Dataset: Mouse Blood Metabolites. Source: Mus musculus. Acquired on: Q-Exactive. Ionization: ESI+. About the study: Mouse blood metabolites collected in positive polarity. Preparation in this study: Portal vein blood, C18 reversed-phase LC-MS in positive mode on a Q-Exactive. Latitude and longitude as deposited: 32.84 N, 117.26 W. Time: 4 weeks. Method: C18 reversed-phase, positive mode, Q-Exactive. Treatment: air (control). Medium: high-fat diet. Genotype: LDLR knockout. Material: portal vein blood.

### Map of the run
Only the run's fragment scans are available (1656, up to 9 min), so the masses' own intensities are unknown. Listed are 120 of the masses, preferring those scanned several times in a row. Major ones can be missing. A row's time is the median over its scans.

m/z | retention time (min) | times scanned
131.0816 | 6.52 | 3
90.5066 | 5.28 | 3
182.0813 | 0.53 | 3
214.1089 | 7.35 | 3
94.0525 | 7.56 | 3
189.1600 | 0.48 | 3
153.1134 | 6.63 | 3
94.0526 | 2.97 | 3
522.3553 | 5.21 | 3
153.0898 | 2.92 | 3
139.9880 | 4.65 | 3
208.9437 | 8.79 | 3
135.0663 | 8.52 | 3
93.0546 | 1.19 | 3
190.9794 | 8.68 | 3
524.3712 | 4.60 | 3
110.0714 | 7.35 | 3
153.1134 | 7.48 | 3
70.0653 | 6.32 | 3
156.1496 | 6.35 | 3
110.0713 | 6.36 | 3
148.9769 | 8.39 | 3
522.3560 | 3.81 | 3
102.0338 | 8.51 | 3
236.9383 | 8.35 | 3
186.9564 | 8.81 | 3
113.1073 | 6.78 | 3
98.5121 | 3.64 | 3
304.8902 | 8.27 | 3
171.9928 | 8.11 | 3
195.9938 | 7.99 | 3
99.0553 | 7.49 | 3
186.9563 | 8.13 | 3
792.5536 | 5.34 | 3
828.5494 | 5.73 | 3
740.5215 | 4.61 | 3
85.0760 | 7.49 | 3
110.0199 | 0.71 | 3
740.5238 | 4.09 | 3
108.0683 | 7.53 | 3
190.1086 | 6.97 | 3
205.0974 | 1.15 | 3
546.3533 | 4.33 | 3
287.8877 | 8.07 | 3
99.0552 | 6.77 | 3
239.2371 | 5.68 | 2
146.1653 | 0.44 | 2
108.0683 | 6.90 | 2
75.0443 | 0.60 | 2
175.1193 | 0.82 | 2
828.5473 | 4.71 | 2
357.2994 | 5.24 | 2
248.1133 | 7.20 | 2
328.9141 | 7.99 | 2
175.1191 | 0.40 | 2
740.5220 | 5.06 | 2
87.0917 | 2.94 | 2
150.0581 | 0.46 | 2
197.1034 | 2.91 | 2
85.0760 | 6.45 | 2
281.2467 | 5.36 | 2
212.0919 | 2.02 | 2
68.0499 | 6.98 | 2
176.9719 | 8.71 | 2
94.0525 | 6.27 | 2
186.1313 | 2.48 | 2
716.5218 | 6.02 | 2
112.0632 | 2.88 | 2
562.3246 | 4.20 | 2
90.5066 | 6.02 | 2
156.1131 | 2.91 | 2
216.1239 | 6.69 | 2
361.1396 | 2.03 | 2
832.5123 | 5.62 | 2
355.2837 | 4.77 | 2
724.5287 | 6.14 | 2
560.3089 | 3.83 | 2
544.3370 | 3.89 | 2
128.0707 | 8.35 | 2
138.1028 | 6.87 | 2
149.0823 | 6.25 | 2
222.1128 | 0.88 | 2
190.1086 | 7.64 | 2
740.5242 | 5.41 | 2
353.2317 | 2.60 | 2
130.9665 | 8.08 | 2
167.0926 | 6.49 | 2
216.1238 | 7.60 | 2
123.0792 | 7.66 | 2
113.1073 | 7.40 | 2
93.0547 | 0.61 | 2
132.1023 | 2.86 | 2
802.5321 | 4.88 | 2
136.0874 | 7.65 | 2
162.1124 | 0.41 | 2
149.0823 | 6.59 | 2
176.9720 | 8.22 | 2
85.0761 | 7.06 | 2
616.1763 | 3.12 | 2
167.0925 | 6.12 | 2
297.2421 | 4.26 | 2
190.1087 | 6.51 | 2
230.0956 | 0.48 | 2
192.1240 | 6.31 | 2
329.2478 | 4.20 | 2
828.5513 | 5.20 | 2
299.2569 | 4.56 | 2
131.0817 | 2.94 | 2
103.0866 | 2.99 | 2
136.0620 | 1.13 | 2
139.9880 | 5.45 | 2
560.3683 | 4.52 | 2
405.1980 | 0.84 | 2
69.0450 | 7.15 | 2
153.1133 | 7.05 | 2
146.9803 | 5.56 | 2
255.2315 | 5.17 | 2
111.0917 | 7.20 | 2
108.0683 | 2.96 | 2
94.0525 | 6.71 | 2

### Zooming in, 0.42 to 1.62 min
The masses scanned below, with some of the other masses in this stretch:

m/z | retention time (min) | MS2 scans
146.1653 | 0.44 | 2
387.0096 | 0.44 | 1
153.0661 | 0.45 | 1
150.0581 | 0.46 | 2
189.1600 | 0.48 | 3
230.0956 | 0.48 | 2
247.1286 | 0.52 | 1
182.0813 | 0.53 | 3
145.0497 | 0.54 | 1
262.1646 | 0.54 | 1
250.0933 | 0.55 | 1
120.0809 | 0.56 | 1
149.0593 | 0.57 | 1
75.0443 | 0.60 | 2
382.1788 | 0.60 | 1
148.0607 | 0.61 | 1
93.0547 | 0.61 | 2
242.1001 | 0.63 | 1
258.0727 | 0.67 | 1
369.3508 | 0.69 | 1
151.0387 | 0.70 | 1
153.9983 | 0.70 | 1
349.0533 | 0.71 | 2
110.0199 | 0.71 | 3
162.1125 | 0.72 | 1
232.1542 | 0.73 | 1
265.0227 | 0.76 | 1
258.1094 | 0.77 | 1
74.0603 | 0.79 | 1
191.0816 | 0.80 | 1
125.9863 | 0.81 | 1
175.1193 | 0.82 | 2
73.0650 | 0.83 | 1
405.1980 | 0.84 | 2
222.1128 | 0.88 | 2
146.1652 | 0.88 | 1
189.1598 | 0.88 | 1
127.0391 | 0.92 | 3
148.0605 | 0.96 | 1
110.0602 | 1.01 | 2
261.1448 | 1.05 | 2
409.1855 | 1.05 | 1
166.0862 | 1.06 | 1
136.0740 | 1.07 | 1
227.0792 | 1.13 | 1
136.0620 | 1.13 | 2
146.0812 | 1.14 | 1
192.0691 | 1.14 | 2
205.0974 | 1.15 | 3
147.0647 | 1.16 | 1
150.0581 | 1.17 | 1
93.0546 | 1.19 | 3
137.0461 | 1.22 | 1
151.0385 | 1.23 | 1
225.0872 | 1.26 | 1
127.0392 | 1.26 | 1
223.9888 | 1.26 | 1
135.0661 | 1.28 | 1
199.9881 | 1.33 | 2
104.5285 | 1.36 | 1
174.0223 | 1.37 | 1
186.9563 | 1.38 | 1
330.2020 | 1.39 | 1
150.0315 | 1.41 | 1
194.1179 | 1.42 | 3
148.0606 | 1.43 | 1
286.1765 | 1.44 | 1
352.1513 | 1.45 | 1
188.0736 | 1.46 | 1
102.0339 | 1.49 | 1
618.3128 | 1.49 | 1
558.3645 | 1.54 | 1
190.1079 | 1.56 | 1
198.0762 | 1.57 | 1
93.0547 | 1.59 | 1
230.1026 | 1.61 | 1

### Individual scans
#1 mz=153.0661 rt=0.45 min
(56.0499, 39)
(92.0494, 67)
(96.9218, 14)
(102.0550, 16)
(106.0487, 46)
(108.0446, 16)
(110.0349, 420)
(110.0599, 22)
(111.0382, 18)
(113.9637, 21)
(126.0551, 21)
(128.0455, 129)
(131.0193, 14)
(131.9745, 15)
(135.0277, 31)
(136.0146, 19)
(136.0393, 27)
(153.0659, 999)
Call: C7H9N2O2+; most likely C7H8N2O2 as [M+H]+. No structure assigned.

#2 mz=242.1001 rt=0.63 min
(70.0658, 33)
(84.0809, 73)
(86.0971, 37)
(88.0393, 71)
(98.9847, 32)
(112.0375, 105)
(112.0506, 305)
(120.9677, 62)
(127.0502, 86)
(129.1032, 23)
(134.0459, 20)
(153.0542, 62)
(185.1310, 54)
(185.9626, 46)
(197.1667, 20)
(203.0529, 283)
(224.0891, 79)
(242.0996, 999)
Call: Ion formula probably C9H17NNaO5+. This spectrum alone may not be enough to confirm it. (p = 0.68).
Peak formulas, by exact mass: 242.0996 C9H17NNaO5+ precursor; 224.0891 C9H15NNaO4+ (H2O lost); 153.0542 C8H9O3+; 134.0459 C4H8NO4+ (C5H9NaO lost); 112.0375 C3H7NNaO2+ (C6H10O3 lost); 88.0393 C3H6NO2+ (C6H11NaO3 lost); 86.0971 C5H12N+ (C4H5NaO5 lost); 84.0809 C5H10N+ (C4H7NaO5 lost); 70.0658 C4H8N+ (C5H9NaO5 lost)
Candidates for C9H17NO5 [M+Na]+, with the chance of each: 0.45 pantothenic acid, CC(C)(CO)C(O)C(=O)NCCC(=O)O; 0.55 something else

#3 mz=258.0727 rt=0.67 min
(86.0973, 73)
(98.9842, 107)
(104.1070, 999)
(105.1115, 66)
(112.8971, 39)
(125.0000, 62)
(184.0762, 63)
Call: Low-mass fragments fit 104.1070 C5H14NO+, 86.0973 C5H12N+. Tentative formulas, best first: C7H17NO7P+ 0.46.

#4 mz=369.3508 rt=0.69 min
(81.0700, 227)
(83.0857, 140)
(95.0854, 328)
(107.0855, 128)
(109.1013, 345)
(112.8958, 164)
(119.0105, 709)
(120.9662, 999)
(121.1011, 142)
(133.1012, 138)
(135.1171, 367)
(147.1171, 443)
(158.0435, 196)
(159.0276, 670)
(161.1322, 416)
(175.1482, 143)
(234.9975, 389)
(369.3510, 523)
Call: The ion is C27H45+.

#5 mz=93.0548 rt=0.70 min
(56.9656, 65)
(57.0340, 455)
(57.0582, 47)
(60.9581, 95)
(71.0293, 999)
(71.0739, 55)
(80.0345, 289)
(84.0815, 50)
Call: The ion is C3H9O3+. Some main peaks are unassigned, so the spectrum may be mixed.

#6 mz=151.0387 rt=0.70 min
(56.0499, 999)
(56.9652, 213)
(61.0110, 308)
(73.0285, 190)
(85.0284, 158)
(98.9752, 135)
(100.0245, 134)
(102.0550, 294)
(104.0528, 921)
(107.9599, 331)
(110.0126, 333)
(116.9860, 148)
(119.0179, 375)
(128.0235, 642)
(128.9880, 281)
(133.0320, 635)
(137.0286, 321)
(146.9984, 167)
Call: Low-mass fragments fit 102.0550 C4H8NO2+, 85.0284 C4H5O2+, 73.0285 C3H5O2+.

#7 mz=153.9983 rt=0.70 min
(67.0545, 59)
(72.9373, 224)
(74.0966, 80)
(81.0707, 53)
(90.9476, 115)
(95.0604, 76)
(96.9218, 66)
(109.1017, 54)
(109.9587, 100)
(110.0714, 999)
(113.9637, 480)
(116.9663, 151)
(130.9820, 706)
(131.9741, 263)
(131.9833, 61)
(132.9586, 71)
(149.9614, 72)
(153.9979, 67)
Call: Reads as inorganic or metal-containing ion. A better scan would help confirm this. (p = 0.78)

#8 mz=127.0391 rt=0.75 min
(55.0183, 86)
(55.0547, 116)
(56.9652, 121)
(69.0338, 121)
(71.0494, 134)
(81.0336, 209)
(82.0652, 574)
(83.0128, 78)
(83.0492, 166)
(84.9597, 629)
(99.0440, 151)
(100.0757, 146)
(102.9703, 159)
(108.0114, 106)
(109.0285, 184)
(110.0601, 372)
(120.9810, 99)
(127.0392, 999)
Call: Ion formula probably C6H7O3+.

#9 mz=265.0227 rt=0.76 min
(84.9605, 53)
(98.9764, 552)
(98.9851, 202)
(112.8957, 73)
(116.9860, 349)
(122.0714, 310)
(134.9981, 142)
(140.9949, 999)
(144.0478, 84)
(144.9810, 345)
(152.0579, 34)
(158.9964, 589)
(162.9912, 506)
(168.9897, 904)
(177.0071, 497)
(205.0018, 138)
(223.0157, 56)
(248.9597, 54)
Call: Reads as metal adduct ion. (p = 0.51)

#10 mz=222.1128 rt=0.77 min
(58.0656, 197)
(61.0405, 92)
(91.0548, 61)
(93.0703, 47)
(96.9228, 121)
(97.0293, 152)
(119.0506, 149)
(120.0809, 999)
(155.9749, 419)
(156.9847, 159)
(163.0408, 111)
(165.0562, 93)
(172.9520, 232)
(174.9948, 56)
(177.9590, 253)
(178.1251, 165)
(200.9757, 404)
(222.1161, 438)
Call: Ion formula probably C12H16NO3+.

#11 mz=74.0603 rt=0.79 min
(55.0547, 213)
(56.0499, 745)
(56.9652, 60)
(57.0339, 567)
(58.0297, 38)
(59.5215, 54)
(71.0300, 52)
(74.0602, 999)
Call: C3H8NO+; most likely C3H7NO as [M+H]+. No structure assigned. (p = 0.98).
Peak formulas, by exact mass: 74.0602 C3H8NO+ precursor; 58.0297 C2H4NO+ (CH4 lost); 57.0339 C3H5O+ (NH3 lost); 56.0499 C3H6N+ (H2O lost)
Candidates for C3H7NO [M+H]+, with the chance of each: 0.39 Aminoacetone, CC(=O)CN; 0.04 Propanamide, CCC(N)=O; 0.03 3-Aminopropanal, NCCC=O; 0.54 something else

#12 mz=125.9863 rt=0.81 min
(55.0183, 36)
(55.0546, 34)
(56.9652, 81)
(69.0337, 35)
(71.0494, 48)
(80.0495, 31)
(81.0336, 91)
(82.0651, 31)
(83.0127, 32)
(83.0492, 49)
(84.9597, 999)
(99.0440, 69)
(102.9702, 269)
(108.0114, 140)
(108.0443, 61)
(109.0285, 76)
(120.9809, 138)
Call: Probably not a sample metabolite as such: calcium adduct ion, CaC3H4NO2+. (p = 0.65)

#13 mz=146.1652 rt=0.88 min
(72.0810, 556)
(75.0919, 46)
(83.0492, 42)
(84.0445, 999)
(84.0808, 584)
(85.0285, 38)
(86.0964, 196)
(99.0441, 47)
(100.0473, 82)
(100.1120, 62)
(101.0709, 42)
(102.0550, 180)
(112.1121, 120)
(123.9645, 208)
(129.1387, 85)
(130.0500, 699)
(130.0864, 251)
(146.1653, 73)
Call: The ion is C7H20N3+. Some main peaks are unassigned, so the spectrum may be mixed.

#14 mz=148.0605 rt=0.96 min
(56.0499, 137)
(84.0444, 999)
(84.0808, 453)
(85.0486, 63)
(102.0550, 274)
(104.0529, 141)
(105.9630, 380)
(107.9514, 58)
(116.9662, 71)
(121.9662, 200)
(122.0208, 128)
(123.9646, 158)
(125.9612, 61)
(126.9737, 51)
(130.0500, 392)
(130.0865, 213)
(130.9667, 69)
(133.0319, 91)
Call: [M+H]+ of C5H9NO4, probably glutamic acid, NC(CCC(=O)O)C(=O)O. (p = 0.83). Class: Carboxylic acids and derivatives.
Peak formulas, by exact mass: 130.0500 C5H8NO3+ (H2O lost); 102.0550 C4H8NO2+ (CH2O2 lost); 84.0444 C4H6NO+ (CH2O2 + H2O lost); 56.0499 C3H6N+ (C2H4O4 lost)
Candidates for C5H9NO4 [M+H]+, with the chance of each: 0.83 glutamic acid, NC(CCC(=O)O)C(=O)O; 0.17 something else

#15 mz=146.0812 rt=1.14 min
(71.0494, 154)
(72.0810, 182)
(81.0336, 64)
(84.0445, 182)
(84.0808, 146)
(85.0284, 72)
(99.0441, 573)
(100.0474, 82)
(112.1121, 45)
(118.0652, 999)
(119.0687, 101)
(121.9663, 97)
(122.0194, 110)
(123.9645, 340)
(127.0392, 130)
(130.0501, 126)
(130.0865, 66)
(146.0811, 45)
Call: The ion is C6H12NO3+. A better scan would help confirm this.

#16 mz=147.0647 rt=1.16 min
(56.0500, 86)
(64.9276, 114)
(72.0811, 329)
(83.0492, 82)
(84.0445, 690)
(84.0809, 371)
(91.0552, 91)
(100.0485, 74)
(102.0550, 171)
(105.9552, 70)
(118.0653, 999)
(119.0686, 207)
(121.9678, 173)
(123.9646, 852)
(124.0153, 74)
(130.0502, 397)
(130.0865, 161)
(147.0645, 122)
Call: Low-mass fragments fit 102.0550 C4H8NO2+, 84.0809 C5H10N+, 84.0445 C4H6NO+, 56.0500 C3H6N+.

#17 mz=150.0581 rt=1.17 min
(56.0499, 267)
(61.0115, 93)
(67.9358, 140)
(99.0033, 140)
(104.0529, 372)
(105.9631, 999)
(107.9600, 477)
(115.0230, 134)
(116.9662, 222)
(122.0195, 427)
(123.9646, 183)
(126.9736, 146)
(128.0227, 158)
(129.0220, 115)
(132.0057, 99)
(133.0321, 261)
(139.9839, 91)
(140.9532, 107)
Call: The ion is C5H12NO2S+. May be an in-source fragment. Some main peaks are unassigned, so the spectrum may be mixed.

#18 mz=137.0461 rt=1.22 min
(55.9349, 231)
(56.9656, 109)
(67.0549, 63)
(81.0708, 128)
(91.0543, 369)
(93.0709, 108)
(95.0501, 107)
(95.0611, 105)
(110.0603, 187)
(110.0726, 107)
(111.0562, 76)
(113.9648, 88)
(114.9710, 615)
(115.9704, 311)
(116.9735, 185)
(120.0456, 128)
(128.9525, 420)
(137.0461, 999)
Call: Ion formula probably C5H5N4O+. This spectrum alone may not be enough to confirm it. Some main peaks are unassigned, so the spectrum may be mixed.

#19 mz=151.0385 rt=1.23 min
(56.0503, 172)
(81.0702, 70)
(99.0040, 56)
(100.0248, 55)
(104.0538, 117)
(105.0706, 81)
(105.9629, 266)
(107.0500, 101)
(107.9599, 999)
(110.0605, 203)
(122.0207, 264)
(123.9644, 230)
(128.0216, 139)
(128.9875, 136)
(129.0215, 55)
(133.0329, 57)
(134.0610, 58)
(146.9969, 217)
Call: Ion formula probably C8H7O3+. Some main peaks are unassigned, so the spectrum may be mixed.

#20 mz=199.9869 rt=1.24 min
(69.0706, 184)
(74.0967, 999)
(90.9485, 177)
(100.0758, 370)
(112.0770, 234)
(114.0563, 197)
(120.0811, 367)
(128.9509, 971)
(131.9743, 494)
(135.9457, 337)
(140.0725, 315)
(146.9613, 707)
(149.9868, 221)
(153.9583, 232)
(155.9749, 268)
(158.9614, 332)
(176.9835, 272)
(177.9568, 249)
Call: Reads as inorganic or metal-containing ion. (p = 0.80)

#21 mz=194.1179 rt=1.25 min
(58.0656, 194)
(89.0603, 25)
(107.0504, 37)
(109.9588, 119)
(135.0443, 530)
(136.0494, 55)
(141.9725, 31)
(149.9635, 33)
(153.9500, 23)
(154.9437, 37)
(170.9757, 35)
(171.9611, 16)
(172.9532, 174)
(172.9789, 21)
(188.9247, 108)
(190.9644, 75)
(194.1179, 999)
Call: Ion formula probably C11H16NO2+. (p = 0.88).
Peak formulas, by exact mass: 194.1179 C11H16NO2+ precursor; 135.0443 C8H7O2+ (C3H9N lost); 58.0656 C3H8N+ (C8H8O2 lost)
Candidates for C11H16NO2 [M]+, with the chance of each: 0.26 (4-carboxyphenyl)methyl-trimethylazanium, C[N+](C)(C)Cc1ccc(C(=O)O)cc1; 0.03 (3-carboxyphenyl)methyl-trimethylazanium, C[N+](C)(C)Cc1cccc(C(=O)O)c1; 0.71 something else

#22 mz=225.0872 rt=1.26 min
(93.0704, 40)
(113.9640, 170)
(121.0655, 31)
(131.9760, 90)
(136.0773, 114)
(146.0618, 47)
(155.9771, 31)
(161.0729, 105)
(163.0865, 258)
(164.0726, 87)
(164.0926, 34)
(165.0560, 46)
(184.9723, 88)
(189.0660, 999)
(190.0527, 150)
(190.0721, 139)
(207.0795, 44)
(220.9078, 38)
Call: Precursor loses 2 H2O to 189.0660. Tentative formulas, best first: C10H13N2O4+ 0.58. If right, neutral C10H12N2O4, [M+H]+. If C10H13N2O4+: assigned product ions: 189.0660 C10H9N2O2+, 163.0865 C9H11N2O+.

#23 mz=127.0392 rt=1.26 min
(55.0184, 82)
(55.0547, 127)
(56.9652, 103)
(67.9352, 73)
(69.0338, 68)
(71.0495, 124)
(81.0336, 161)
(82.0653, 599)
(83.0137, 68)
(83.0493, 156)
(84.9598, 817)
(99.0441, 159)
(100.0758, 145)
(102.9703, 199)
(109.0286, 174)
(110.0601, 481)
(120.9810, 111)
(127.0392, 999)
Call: Ion formula probably C6H7O3+. Some main peaks are unassigned, so the spectrum may be mixed.

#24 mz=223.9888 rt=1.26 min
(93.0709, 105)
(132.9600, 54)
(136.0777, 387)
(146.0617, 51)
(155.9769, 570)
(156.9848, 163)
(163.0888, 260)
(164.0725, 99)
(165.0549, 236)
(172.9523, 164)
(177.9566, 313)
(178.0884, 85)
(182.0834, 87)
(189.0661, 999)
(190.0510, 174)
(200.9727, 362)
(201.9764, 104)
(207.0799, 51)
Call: Reads as inorganic or metal-containing ion. A better scan would help confirm this. (p = 0.78)

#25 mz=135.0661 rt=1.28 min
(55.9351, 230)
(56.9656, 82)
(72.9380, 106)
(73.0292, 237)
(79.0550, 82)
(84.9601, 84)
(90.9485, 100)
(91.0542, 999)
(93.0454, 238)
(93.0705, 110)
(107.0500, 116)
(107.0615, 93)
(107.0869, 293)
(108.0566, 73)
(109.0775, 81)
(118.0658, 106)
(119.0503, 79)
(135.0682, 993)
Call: Ion formula probably C6H7N4+.

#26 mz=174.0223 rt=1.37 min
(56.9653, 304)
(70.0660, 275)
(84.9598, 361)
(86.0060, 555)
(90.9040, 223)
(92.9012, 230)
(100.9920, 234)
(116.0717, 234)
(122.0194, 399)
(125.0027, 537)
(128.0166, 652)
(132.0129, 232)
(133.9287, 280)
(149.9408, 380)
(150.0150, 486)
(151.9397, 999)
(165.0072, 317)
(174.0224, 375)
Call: C6H8NO3S+; most likely C6H7NO3S as [M+H]+. No structure assigned. Some main peaks are unassigned, so the spectrum may be mixed.

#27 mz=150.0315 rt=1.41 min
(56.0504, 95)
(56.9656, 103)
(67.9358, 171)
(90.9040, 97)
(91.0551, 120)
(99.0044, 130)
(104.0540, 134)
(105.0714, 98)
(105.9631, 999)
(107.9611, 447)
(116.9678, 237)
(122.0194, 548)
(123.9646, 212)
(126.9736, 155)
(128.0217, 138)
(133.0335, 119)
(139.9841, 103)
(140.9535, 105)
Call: Low-mass fragments fit 56.0504 C3H6N+.

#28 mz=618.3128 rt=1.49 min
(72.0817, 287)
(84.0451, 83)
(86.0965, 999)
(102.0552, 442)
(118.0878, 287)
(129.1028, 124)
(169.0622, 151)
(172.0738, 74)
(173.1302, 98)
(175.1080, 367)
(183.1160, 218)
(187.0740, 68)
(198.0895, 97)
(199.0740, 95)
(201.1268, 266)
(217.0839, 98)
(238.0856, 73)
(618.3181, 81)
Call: C25H44N7O11+; most likely C25H43N7O11 as [M+H]+. No structure assigned. (p = 0.73).
Peak formulas, by exact mass: 238.0856 C15H12NO2+; 217.0839 C9H9N6O+; 201.1268 C14H17O+; 183.1160 C14H15+; 175.1080 C7H15N2O3+; 169.0622 C10H7N3+•; 129.1028 C6H13N2O+; 102.0552 C4H8NO2+; 86.0965 C5H12N+; 84.0451 C4H6NO+; 72.0817 C4H10N+

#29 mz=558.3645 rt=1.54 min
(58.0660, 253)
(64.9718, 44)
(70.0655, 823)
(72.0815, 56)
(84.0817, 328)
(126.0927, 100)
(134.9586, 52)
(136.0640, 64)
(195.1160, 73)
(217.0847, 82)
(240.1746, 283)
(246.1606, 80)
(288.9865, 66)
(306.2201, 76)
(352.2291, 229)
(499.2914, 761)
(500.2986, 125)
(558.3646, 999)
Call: Precursor loses C3H9N to 499.2914. Low-mass fragments fit 84.0817 C5H10N+, 72.0815 C4H10N+, 70.0655 C4H8N+, 58.0660 C3H8N+.

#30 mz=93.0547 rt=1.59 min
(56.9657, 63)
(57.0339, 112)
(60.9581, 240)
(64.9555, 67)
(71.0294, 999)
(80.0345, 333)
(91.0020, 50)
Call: The ion is C3H9O3+. Some main peaks are unassigned, so the spectrum may be mixed.

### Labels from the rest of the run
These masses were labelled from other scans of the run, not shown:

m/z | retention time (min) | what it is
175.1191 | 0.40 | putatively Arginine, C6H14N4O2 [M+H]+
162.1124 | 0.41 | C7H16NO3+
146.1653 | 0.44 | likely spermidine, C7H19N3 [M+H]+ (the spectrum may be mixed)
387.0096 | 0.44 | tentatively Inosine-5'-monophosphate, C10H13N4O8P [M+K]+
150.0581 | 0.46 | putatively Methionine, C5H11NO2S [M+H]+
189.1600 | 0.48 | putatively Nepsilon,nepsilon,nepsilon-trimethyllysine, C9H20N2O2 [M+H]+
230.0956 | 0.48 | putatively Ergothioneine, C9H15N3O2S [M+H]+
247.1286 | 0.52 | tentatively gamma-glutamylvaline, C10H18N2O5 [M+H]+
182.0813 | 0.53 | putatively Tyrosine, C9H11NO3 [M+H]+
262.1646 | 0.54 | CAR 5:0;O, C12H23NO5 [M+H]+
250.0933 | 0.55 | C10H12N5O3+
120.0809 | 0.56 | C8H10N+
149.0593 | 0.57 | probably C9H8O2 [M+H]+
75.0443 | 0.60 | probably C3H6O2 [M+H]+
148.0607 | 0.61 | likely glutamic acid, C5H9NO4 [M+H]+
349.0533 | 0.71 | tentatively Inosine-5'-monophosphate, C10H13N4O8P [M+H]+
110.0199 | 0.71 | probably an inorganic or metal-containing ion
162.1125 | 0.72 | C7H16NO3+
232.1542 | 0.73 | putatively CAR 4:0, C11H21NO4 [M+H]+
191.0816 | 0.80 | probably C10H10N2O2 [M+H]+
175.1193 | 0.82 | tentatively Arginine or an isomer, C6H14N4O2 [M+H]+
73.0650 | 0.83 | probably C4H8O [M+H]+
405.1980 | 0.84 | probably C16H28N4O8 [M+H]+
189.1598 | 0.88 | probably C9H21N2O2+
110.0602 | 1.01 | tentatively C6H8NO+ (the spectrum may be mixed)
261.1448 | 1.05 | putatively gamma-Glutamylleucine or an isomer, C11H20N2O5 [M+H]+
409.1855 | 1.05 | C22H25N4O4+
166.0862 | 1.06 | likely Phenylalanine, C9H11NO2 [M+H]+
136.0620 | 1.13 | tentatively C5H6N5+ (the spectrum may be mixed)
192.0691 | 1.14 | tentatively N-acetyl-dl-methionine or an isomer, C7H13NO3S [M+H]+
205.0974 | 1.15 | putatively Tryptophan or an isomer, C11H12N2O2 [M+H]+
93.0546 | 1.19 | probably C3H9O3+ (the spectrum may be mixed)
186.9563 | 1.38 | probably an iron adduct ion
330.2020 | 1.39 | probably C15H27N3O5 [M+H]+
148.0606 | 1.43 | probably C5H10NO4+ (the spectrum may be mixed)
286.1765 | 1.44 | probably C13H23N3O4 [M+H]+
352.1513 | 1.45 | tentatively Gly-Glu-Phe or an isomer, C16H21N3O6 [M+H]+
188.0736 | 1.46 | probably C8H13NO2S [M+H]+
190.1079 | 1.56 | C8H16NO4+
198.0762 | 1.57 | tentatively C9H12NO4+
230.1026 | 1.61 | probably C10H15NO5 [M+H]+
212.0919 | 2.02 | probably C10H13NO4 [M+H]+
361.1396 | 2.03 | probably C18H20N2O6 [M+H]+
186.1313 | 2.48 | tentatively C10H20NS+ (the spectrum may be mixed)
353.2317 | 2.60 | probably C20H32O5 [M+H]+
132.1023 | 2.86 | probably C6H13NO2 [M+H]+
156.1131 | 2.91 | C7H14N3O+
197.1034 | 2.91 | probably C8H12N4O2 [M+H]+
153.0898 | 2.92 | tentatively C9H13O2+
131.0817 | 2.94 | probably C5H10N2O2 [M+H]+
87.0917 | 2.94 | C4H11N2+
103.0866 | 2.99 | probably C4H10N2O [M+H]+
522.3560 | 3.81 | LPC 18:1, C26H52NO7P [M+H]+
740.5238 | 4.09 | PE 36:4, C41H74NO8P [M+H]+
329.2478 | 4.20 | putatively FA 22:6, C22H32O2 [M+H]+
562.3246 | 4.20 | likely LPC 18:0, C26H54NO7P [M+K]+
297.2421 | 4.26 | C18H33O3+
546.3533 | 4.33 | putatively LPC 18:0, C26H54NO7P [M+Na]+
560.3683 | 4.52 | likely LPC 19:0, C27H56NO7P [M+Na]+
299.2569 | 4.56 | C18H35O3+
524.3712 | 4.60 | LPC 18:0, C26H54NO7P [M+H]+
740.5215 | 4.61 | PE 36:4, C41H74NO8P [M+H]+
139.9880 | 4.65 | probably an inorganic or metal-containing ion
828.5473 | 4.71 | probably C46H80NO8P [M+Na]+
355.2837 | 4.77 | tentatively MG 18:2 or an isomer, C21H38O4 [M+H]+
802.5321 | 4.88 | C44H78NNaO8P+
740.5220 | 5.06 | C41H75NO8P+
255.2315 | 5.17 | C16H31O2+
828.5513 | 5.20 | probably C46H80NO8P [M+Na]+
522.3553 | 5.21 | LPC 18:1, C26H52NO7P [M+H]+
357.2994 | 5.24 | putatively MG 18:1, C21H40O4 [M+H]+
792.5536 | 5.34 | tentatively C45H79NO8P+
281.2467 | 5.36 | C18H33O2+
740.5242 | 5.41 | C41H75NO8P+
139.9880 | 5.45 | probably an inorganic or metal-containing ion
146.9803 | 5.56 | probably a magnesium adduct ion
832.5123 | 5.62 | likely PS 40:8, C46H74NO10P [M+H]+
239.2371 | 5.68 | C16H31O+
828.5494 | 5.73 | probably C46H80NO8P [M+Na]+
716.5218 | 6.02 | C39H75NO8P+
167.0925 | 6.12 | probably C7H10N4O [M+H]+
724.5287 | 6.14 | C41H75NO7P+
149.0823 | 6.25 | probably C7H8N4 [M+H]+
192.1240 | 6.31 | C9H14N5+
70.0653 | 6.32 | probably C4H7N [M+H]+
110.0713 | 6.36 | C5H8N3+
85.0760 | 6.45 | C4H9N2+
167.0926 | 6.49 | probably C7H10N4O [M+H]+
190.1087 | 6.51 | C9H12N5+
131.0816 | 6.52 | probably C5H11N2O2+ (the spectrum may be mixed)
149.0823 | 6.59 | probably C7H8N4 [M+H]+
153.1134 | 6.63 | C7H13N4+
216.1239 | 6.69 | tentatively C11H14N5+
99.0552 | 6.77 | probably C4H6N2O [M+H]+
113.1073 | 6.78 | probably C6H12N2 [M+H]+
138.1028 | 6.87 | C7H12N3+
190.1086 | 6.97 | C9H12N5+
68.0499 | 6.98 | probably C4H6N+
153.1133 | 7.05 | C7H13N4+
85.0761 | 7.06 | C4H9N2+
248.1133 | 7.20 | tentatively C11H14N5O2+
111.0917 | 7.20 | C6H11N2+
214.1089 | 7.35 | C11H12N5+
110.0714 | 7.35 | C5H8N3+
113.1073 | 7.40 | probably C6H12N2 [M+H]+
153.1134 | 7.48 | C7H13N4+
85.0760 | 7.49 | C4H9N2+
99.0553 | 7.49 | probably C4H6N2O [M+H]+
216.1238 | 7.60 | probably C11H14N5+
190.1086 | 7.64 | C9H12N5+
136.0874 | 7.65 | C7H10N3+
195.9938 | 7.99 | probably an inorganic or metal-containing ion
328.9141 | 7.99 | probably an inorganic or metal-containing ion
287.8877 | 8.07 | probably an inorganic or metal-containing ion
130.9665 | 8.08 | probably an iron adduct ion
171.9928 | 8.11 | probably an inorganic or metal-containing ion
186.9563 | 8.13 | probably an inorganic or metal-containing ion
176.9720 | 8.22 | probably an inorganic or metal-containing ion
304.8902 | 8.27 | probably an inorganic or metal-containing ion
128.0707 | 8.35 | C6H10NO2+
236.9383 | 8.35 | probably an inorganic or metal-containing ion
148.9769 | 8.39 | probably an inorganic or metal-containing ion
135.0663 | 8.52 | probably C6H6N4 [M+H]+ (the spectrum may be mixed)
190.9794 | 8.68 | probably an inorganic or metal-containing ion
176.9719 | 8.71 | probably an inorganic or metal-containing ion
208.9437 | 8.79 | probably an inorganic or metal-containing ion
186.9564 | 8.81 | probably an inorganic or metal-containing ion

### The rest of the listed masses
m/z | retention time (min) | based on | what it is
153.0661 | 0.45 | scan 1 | probably C7H8N2O2 [M+H]+
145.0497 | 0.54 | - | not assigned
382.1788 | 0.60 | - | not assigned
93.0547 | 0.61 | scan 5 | probably C3H9O3+ (the spectrum may be mixed)
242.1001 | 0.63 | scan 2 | tentatively C9H17NNaO5+
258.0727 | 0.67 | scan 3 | not assigned
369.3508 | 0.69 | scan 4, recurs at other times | probably C27H45+ (perhaps background, or a peak's tail)
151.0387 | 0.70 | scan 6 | not assigned
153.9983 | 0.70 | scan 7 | probably an inorganic or metal-containing ion
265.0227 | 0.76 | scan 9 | probably a metal adduct ion
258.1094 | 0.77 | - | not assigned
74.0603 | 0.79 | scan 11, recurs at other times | probably C3H7NO [M+H]+ (perhaps background, or a peak's tail)
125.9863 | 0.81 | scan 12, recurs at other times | probably a calcium adduct ion (perhaps background, or a peak's tail)
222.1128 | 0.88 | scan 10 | tentatively C12H16NO3+
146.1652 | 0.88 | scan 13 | probably C7H20N3+ (the spectrum may be mixed)
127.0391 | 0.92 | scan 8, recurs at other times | tentatively C6H7O3+ (perhaps background, or a peak's tail)
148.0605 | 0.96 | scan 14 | likely glutamic acid, C5H9NO4 [M+H]+
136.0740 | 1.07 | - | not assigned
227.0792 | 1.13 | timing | probably [M+Na]+ of the molecule that gives 205.0974 (putatively Tryptophan or an isomer)
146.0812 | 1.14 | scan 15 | probably C6H12NO3+
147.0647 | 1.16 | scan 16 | not assigned
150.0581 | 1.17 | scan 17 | probably C5H12NO2S+ (the spectrum may be mixed)
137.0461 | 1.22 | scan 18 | tentatively C5H5N4O+ (the spectrum may be mixed)
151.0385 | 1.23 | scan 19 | tentatively C8H7O3+ (the spectrum may be mixed)
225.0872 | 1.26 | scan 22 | not assigned
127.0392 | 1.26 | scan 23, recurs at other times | tentatively C6H7O3+ (the spectrum may be mixed) (perhaps background, or a peak's tail)
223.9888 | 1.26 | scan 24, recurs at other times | probably an inorganic or metal-containing ion (perhaps background, or a peak's tail)
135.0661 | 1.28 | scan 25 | tentatively C6H7N4+
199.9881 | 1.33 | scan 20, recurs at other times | probably an inorganic or metal-containing ion (perhaps background, or a peak's tail)
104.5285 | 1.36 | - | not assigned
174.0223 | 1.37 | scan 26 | probably C6H7NO3S [M+H]+ (the spectrum may be mixed)
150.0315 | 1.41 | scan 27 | not assigned
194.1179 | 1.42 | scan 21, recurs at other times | tentatively C11H16NO2+ (perhaps background, or a peak's tail)
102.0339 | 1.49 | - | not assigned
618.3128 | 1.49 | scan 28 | probably C25H43N7O11 [M+H]+
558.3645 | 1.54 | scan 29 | not assigned
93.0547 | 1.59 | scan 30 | probably C3H9O3+ (the spectrum may be mixed)
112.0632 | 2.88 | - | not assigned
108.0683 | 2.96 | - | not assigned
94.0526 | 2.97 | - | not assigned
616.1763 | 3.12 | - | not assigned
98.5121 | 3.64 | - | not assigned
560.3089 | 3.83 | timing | probably [M+K]+ of the molecule that gives 522.3560 (LPC 18:1)
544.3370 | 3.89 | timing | probably [M+Na]+ of the molecule that gives 522.3560 (LPC 18:1)
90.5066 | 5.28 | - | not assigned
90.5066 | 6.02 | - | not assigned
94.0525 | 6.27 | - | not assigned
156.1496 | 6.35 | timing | probably [2M+NH4]+ of the molecule that gives 70.0653 (C4H7N)
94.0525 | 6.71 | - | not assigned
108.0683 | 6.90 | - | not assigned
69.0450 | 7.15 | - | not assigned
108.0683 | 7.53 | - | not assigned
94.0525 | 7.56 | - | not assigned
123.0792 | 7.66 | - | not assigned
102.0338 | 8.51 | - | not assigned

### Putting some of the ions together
- At 1.15 min, 2 masses probably come from one molecule, putatively Tryptophan or an isomer (C11H12N2O2): 205.0974 [M+H]+ and 227.0792 [M+Na]+.
- At 3.81 min, 3 masses probably come from one molecule, LPC 18:1 (C26H52NO7P): 522.3560 [M+H]+, 544.3370 [M+Na]+ and 560.3089 [M+K]+.
- At 6.32 min, 2 masses probably come from one molecule, C4H7N: 70.0653 [M+H]+ and 156.1496 [2M+NH4]+.